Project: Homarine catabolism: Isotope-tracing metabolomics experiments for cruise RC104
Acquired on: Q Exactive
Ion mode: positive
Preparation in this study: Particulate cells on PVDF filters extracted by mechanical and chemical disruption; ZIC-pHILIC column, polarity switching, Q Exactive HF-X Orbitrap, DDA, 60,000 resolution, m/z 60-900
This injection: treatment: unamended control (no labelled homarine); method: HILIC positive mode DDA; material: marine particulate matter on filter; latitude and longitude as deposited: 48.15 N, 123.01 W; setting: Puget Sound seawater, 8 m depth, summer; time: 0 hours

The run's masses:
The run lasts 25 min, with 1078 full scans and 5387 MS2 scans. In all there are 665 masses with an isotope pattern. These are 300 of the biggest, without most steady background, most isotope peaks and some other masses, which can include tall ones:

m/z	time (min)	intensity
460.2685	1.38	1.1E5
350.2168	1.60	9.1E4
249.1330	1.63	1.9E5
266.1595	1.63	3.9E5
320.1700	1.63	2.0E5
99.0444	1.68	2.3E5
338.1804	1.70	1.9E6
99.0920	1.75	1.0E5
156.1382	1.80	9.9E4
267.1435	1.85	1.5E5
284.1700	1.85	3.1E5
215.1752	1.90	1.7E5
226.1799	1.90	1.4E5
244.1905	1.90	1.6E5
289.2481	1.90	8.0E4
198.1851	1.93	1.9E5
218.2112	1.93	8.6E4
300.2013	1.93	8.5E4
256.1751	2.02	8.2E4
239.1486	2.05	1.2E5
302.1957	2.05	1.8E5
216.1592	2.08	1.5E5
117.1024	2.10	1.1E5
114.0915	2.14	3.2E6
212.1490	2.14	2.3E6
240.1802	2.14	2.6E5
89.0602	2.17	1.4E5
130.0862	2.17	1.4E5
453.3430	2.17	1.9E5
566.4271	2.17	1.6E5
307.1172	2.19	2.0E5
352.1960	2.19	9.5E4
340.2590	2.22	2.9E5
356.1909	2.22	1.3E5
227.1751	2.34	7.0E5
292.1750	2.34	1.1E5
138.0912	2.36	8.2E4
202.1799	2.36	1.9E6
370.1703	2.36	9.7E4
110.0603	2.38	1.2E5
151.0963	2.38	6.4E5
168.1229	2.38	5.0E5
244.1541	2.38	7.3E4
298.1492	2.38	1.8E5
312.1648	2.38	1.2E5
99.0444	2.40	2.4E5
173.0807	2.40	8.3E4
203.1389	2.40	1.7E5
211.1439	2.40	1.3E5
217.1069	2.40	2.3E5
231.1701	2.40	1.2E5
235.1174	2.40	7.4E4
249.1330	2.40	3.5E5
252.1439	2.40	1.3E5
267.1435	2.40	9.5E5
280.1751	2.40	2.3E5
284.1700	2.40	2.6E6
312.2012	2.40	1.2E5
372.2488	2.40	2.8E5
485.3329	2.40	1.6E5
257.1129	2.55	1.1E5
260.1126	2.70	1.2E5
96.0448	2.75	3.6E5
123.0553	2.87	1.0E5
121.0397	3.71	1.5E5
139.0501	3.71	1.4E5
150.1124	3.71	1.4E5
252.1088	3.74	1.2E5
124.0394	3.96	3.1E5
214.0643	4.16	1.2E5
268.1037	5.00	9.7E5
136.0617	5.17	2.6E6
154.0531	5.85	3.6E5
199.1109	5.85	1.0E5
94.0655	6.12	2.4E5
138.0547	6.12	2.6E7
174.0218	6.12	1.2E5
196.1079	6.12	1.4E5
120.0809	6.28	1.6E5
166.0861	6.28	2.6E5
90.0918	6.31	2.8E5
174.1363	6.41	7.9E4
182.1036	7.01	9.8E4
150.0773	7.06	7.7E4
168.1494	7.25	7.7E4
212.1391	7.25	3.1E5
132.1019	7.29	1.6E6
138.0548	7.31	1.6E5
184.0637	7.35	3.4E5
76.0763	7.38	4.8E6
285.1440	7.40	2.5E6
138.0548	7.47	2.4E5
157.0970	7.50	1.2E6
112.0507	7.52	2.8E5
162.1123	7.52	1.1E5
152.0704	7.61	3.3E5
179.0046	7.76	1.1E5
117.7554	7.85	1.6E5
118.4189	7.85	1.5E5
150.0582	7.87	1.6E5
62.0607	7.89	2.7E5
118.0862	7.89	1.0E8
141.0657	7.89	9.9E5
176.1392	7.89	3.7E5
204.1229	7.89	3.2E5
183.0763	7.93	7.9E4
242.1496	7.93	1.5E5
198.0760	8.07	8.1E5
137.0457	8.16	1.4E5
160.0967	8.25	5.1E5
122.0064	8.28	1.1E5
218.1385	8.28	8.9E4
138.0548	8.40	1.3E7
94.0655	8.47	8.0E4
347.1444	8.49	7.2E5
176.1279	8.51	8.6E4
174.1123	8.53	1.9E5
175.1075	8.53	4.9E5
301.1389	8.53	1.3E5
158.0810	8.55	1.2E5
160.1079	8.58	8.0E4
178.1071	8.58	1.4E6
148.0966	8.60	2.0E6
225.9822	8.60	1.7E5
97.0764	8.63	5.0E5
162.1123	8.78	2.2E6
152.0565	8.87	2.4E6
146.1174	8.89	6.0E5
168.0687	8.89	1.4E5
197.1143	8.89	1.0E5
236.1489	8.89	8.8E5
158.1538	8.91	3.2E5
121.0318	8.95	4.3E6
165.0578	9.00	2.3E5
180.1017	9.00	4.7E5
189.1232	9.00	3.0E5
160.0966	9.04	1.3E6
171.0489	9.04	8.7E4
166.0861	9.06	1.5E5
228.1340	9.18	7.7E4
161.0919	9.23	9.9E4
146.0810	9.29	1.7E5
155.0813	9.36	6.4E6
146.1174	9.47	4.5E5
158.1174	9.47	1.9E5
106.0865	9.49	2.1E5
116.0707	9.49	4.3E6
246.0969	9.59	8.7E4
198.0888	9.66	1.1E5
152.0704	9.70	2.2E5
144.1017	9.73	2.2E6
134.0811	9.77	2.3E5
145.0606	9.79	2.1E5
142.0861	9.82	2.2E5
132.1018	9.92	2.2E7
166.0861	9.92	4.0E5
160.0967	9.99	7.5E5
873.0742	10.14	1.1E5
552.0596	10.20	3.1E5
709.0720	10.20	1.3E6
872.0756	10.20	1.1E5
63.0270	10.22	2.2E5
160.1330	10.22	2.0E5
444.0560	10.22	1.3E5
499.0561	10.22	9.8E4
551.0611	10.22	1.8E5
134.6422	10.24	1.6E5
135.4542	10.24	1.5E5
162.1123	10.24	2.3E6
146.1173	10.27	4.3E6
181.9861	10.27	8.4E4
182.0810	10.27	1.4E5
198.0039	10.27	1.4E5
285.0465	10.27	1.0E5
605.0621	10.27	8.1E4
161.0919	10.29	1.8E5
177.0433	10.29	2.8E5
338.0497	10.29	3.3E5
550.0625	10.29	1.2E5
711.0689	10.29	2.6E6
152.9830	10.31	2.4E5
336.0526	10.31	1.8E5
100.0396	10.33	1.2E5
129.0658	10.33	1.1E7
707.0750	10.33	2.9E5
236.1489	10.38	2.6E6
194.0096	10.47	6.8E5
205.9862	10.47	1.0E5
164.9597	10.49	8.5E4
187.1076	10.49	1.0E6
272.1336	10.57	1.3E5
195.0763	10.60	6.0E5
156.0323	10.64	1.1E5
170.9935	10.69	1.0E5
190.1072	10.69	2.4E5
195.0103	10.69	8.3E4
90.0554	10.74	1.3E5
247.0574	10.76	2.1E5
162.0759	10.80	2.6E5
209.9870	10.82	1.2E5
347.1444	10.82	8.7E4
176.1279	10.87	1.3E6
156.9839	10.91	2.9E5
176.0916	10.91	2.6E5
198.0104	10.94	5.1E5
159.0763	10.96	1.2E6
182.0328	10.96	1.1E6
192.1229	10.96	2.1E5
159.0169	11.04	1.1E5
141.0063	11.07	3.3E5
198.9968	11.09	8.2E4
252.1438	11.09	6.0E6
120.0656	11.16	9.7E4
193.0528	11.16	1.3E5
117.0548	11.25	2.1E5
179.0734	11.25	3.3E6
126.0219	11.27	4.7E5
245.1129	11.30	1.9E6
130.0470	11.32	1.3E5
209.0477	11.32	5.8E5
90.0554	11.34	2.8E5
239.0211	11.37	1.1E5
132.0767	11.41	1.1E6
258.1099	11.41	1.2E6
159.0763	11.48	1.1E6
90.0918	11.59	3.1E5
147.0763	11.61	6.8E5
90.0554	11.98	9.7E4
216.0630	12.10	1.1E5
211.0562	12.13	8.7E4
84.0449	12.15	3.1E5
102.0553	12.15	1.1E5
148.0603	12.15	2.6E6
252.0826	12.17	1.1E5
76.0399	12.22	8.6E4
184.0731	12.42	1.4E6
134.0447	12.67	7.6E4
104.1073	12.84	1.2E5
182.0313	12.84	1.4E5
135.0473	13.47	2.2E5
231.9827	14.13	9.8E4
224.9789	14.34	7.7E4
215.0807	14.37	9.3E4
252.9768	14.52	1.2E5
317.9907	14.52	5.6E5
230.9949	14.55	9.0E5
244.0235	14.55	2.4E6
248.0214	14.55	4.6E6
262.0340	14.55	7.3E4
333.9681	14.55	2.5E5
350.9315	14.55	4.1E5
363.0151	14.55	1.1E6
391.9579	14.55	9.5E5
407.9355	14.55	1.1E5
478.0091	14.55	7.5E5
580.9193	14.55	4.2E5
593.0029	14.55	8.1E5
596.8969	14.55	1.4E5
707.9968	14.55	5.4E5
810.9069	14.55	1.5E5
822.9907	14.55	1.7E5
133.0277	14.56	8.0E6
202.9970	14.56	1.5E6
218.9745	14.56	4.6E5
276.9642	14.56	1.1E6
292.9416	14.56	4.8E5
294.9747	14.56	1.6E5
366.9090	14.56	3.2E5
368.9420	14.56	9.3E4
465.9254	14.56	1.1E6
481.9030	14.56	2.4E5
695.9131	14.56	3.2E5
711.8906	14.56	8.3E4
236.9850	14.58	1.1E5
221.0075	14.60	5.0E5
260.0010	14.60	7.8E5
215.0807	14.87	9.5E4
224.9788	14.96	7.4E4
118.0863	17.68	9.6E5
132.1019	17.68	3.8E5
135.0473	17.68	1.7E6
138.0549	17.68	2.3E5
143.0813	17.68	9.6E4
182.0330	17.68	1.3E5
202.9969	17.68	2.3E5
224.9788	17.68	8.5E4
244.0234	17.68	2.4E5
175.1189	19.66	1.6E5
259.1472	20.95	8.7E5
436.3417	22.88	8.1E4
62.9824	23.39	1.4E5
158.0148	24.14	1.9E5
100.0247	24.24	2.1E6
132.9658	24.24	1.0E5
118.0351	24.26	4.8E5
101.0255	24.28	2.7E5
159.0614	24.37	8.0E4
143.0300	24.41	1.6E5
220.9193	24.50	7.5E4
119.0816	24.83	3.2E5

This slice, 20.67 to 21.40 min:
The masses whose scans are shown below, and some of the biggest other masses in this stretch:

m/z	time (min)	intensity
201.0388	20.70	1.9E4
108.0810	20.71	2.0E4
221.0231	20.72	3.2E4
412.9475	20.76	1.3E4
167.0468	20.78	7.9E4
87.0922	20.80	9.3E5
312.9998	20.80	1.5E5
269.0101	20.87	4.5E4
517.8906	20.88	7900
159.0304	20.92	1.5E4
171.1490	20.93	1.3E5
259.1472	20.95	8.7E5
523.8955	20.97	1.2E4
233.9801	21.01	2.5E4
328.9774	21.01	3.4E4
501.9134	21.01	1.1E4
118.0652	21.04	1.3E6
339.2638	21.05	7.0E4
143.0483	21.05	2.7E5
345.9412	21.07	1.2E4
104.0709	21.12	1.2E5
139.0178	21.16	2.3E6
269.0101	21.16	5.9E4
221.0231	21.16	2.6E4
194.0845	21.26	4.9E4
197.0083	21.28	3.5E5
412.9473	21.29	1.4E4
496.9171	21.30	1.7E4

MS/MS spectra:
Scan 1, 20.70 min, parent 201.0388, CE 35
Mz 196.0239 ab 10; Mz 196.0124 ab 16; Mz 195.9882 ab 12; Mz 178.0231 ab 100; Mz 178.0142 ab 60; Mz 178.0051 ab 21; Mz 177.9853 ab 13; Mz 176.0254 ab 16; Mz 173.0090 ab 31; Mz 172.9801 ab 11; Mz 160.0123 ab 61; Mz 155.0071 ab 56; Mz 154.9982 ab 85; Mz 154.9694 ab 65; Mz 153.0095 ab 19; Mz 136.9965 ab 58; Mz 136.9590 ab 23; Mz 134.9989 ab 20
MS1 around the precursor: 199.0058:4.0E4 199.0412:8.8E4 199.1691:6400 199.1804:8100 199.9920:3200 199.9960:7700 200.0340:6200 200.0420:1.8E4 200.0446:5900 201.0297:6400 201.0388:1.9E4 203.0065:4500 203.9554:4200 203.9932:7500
Losses from the precursor: C2H4 to 173.0090, C2H6O to 154.9982. By mass alone: 173.0090 C6H5O6+.

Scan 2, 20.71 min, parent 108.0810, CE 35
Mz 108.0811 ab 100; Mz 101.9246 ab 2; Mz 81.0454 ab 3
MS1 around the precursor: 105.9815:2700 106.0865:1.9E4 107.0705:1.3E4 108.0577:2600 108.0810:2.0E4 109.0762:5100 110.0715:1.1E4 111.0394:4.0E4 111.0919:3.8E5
Tentative composition C7H10N+. May be an in-source fragment.

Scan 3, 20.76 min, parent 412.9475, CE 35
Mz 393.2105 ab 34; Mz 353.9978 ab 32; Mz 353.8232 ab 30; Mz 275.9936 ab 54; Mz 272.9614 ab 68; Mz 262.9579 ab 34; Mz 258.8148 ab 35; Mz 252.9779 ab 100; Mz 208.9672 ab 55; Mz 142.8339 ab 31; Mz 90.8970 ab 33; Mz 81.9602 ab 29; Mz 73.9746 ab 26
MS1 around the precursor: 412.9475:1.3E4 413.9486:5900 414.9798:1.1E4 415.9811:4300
Reads as inorganic or metal-containing ion.

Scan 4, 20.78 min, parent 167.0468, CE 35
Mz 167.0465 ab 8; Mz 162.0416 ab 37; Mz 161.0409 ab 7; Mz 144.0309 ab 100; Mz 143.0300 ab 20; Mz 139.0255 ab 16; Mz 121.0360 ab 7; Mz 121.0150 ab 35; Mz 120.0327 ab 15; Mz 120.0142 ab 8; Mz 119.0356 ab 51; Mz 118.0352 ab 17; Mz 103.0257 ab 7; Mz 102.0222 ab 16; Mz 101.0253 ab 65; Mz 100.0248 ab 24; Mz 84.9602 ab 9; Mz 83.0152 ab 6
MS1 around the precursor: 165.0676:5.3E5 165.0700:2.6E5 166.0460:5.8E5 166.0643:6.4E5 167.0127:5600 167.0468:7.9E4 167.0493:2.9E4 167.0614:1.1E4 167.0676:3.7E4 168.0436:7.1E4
Unknown. The spectrum may be mixed.

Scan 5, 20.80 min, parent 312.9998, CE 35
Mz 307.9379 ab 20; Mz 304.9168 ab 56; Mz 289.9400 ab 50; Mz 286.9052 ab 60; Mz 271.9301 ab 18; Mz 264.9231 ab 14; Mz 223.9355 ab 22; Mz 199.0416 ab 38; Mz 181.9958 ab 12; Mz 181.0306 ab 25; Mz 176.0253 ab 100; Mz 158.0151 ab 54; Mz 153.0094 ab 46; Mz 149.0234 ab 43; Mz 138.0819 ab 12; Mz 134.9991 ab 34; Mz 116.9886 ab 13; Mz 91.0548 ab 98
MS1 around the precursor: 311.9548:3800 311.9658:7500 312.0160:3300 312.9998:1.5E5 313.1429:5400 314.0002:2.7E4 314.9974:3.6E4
By mass alone: 149.0234 C8H5O3+, 91.0548 C7H7+.

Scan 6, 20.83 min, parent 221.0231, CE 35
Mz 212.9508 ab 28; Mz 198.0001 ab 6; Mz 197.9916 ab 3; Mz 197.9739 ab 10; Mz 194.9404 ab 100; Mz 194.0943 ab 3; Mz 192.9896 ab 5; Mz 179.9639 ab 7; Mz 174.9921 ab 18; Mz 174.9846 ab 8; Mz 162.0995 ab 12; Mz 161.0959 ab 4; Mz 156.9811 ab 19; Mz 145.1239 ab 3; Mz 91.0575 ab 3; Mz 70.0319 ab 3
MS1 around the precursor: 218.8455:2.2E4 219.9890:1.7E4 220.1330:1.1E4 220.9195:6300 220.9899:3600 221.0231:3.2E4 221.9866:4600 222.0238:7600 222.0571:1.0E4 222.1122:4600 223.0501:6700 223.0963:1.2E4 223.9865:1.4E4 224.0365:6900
Reads as inorganic or metal-containing ion.

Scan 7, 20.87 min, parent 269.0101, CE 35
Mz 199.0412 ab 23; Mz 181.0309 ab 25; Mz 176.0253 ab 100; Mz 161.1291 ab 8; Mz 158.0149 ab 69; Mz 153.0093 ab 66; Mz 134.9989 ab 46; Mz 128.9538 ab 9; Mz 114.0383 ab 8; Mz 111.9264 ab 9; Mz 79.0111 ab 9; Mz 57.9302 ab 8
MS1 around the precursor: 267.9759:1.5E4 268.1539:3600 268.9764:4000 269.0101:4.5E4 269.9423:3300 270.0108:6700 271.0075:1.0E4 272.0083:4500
Reads as metal adduct ion.

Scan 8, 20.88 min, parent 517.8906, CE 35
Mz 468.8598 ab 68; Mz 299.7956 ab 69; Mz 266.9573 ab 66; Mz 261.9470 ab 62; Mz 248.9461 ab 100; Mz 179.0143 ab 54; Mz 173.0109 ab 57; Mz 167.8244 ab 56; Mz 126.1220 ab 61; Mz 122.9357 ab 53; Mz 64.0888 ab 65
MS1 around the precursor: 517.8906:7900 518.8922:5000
Reads as inorganic or metal-containing ion.

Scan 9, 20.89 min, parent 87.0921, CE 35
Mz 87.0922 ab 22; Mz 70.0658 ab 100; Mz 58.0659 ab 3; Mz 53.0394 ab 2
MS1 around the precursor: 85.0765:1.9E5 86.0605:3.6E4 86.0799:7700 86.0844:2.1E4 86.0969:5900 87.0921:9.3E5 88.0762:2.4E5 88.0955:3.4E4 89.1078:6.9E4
Likely formula C4H10N2 ([M+H]+, ion C4H11N2+).
Peak assignments:
  87.0922 precursor
  70.0658 C4H8N+ (loss of NH3)
Candidates for C4H10N2 [M+H]+, with the chance of each:
  2-methylprop-1-ene-1,1-diamine, CC(C)=C(N)N 0.11
  1-imino-2-methylpropan-2-amine, CC(C)(N)C=N 0.04
  but-3-ene-1,1-diamine, C=CCC(N)N 0.04
  2-(methylideneamino)propan-2-amine, C=NC(C)(C)N 0.04
  pyrrolidin-3-amine, NC1CCNC1 0.03
  something else 0.74

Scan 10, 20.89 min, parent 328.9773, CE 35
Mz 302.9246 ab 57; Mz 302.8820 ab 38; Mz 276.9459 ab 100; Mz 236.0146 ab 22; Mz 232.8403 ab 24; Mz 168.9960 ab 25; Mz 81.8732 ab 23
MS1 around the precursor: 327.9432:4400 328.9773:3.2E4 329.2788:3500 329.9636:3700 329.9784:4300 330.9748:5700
Reads as inorganic or metal-containing ion.

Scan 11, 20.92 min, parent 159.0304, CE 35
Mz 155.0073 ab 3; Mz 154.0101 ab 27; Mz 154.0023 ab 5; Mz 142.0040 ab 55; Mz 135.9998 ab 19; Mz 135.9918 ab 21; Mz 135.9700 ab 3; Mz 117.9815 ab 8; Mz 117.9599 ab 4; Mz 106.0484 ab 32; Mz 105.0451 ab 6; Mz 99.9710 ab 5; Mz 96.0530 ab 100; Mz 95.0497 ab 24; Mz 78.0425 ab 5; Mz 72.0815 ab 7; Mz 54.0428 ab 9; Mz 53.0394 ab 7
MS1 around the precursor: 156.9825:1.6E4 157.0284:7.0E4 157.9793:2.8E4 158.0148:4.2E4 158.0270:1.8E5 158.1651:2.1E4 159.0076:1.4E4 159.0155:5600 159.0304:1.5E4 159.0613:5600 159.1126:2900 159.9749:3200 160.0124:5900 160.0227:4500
Ion formula C6H8NO2S+; adduct and structure open. What was isolated is the M+1 isotope of that ion. The spectrum may be mixed.

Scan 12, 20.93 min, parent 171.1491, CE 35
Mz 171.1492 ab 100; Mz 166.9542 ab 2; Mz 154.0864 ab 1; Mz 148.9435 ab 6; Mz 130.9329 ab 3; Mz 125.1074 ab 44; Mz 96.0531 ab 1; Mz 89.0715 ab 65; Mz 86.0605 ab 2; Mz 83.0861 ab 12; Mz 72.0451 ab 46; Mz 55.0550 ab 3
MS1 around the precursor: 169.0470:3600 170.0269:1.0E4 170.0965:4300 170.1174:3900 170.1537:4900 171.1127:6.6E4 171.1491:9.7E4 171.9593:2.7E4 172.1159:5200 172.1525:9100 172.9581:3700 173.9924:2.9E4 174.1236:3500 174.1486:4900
[M+H]+ of C9H18N2O; best candidate, uncertain: 3-Cyclohexyl-1,1-dimethylurea, CN(C)C(=O)NC1CCCCC1.
Peak assignments:
  171.1492 precursor
  125.1074 C7H13N2+ (loss of C2H6O)
  89.0715 C3H9N2O+ (loss of C6H10)
  83.0861 C6H11+ (loss of C3H8N2O)
  72.0451 C3H6NO+ (loss of C6H13N)
  55.0550 C4H7+ (loss of C5H12N2O)
Candidates for C9H18N2O [M+H]+, with the chance of each:
  3-Cyclohexyl-1,1-dimethylurea, CN(C)C(=O)NC1CCCCC1 0.67
  something else 0.33

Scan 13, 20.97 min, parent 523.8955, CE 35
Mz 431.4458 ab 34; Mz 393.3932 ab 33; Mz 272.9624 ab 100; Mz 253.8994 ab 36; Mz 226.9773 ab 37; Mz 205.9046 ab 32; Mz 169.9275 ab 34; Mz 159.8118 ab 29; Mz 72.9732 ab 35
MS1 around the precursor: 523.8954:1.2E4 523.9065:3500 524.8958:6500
Reads as inorganic or metal-containing ion.

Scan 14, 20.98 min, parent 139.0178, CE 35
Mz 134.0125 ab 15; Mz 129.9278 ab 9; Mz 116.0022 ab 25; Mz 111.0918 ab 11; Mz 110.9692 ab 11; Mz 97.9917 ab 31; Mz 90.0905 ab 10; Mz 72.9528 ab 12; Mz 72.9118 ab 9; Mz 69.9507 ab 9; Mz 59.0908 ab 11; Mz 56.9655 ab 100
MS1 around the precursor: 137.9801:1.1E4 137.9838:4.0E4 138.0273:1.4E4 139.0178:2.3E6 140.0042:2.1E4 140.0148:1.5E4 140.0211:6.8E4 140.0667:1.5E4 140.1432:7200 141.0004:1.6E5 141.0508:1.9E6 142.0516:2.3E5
Probably not a sample metabolite as such: calcium adduct ion, CaC4H7N2O+.

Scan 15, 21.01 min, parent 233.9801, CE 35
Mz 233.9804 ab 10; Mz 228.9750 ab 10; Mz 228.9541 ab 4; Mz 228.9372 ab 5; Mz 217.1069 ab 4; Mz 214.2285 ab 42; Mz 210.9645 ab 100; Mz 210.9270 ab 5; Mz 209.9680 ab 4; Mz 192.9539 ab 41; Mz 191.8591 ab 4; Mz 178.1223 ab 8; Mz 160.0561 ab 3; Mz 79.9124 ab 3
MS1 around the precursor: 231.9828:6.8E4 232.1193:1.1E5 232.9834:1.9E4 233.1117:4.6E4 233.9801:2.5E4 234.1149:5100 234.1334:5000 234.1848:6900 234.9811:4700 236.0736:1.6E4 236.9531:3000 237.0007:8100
Reads as inorganic or metal-containing ion.

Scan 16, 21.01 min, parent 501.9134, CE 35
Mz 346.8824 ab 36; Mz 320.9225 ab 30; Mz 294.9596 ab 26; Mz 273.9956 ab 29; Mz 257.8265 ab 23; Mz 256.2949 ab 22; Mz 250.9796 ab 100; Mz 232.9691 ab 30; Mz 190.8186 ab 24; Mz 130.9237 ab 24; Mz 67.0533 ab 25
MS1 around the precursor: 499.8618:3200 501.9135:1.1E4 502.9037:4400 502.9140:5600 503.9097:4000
Reads as inorganic or metal-containing ion.

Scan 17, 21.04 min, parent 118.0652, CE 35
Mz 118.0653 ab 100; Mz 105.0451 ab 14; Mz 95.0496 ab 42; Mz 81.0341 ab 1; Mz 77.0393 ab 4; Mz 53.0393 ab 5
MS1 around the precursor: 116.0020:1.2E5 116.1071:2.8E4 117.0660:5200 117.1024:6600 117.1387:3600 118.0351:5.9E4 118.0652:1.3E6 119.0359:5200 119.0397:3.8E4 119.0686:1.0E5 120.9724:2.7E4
Tentative composition C8H8N+.

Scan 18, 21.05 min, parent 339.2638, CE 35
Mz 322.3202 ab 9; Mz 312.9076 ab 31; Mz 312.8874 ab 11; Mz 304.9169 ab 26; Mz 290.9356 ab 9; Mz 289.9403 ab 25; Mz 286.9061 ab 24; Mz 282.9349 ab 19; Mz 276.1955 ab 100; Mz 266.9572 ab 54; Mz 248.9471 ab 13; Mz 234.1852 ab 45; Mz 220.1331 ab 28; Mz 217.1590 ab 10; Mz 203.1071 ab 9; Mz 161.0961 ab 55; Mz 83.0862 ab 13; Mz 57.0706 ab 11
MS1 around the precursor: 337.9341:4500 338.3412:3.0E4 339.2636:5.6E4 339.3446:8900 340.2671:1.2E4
By mass alone: 83.0862 C6H11+.

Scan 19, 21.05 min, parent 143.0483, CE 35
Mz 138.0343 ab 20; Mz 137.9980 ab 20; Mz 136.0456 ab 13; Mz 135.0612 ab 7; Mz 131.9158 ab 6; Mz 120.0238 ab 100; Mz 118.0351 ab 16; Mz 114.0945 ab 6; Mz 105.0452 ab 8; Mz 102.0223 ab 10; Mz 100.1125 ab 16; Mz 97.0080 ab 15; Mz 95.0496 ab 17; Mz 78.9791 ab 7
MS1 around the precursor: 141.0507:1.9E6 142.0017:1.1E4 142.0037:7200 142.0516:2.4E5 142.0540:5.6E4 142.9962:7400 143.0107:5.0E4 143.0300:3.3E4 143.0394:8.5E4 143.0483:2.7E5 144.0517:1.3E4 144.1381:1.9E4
Losses from the precursor: C2H6O to 97.0080. By mass alone: 95.0496 C6H7O+.

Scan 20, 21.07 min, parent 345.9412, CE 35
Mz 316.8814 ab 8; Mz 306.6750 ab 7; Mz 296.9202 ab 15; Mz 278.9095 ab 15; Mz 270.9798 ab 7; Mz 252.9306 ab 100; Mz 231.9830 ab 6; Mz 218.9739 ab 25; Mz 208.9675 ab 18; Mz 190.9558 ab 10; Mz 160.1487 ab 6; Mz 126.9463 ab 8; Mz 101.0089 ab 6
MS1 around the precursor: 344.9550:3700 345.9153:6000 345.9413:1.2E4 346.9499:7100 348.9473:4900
Reads as inorganic or metal-containing ion.

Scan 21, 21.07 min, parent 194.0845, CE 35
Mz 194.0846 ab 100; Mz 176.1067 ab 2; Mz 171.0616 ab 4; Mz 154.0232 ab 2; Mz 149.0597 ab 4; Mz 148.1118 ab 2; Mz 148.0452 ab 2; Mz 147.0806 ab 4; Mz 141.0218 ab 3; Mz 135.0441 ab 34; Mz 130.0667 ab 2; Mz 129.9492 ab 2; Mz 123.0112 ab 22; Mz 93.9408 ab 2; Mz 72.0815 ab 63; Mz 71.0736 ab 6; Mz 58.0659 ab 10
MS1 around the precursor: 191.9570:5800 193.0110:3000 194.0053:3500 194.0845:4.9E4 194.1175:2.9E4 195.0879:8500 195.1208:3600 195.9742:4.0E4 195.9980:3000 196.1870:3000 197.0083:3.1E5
Tentative composition C7H16NO3S+.
Peak assignments:
  194.0846 precursor
  123.0112 C3H7O3S+ (loss of C4H9N)
  72.0815 C4H10N+ (loss of C3H6O3S)
  58.0659 C3H8N+ (loss of C4H8O3S)

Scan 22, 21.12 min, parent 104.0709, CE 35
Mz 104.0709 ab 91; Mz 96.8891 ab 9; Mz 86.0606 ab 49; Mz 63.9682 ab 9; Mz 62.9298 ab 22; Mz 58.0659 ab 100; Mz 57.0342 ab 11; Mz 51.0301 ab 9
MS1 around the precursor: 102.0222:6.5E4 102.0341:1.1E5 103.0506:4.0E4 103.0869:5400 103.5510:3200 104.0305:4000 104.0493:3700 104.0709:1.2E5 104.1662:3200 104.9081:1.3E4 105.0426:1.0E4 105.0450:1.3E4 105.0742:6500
[M+H]+ of C4H9NO2; a weak lead is 3-aminoisobutanoic acid, CC(CN)C(=O)O or something close to it.
Peak assignments:
  104.0709 precursor
  86.0606 C4H8NO+ (loss of H2O)
  58.0659 C3H8N+ (loss of CH2O2)
  57.0342 C3H5O+ (loss of CH5NO)
Candidates for C4H9NO2 [M+H]+, with the chance of each:
  3-aminoisobutanoic acid, CC(CN)C(=O)O 0.35
  something else 0.65

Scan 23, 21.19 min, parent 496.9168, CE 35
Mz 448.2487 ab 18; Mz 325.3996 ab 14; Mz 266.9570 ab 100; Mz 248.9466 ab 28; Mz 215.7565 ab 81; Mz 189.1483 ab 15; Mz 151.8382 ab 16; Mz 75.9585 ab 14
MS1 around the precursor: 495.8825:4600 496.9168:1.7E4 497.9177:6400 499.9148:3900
Reads as inorganic or metal-containing ion. This scan alone may not settle the call.

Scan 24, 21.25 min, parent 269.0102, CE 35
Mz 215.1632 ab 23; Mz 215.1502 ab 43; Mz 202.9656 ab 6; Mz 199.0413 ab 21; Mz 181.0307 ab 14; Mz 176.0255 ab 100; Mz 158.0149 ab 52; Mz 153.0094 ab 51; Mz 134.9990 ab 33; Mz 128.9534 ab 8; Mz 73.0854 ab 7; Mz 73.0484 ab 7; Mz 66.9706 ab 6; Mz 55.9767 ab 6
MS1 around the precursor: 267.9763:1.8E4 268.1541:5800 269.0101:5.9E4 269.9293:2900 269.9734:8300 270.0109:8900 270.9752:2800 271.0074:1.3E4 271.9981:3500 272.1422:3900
Reads as metal adduct ion.

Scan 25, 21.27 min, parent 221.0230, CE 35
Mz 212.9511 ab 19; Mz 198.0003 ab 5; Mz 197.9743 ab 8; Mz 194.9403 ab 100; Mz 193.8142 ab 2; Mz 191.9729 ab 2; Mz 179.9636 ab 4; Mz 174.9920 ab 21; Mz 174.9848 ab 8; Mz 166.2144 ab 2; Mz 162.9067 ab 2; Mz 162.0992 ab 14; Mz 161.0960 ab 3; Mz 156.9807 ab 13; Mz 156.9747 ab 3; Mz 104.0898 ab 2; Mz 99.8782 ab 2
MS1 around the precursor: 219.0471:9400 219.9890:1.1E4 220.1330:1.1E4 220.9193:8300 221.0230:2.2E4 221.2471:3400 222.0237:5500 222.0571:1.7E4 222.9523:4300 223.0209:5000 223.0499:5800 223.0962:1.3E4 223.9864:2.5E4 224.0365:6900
Reads as inorganic or metal-containing ion.

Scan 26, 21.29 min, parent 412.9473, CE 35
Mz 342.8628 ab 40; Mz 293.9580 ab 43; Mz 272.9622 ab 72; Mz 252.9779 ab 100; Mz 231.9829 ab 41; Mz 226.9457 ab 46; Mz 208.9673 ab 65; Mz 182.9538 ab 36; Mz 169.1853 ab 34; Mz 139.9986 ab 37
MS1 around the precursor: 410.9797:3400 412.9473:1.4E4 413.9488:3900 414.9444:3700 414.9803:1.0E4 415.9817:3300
Reads as inorganic or metal-containing ion.

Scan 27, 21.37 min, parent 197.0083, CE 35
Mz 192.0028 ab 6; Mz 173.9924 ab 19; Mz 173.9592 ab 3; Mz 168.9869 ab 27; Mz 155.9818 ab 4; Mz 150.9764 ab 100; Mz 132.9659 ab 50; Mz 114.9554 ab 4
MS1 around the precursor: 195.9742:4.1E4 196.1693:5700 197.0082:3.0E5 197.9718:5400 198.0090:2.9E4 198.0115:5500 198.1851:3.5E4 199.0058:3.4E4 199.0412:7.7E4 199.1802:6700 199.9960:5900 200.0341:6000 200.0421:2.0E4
Reads as inorganic or metal-containing ion.

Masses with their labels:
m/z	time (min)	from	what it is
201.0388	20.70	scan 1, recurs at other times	unassigned (perhaps background, or a peak's tail)
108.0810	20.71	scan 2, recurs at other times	tentatively C7H10N+ (perhaps background, or a peak's tail)
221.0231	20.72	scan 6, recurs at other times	probably an inorganic or metal-containing ion (perhaps background, or a peak's tail)
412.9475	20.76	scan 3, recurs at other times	probably an inorganic or metal-containing ion (perhaps background, or a peak's tail)
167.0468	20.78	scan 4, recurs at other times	unassigned (perhaps background, or a peak's tail)
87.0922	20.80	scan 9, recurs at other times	probably C4H10N2 [M+H]+ (perhaps background, or a peak's tail)
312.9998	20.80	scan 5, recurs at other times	unassigned (perhaps background, or a peak's tail)
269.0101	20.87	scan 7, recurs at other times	probably a metal adduct ion (perhaps background, or a peak's tail)
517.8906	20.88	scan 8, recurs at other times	probably an inorganic or metal-containing ion (perhaps background, or a peak's tail)
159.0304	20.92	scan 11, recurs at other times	perhaps an isotope peak of C6H8NO2S+ (perhaps background, or a peak's tail)
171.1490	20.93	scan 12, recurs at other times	tentatively 3-Cyclohexyl-1,1-dimethylurea, C9H18N2O [M+H]+ (perhaps background, or a peak's tail)
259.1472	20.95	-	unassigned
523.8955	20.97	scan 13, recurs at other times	probably an inorganic or metal-containing ion (perhaps background, or a peak's tail)
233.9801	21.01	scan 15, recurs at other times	probably an inorganic or metal-containing ion (perhaps background, or a peak's tail)
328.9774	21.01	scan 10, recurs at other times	probably an inorganic or metal-containing ion (perhaps background, or a peak's tail)
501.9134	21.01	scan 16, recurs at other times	probably an inorganic or metal-containing ion (perhaps background, or a peak's tail)
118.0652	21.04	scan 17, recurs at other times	tentatively C8H8N+ (perhaps background, or a peak's tail)
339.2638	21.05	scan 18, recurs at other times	unassigned (perhaps background, or a peak's tail)
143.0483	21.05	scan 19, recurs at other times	unassigned (perhaps background, or a peak's tail)
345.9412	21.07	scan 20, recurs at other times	probably an inorganic or metal-containing ion (perhaps background, or a peak's tail)
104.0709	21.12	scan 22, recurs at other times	tentatively 3-aminoisobutanoic acid or an isomer, C4H9NO2 [M+H]+ (perhaps background, or a peak's tail)
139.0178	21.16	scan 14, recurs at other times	probably a calcium adduct ion (perhaps background, or a peak's tail)
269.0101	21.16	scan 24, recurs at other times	probably a metal adduct ion (perhaps background, or a peak's tail)
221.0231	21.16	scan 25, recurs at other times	probably an inorganic or metal-containing ion (perhaps background, or a peak's tail)
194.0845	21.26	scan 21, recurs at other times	tentatively C7H16NO3S+ (perhaps background, or a peak's tail)
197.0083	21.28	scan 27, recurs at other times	probably an inorganic or metal-containing ion (perhaps background, or a peak's tail)
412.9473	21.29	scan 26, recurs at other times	probably an inorganic or metal-containing ion (perhaps background, or a peak's tail)
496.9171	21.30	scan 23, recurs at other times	probably an inorganic or metal-containing ion (perhaps background, or a peak's tail)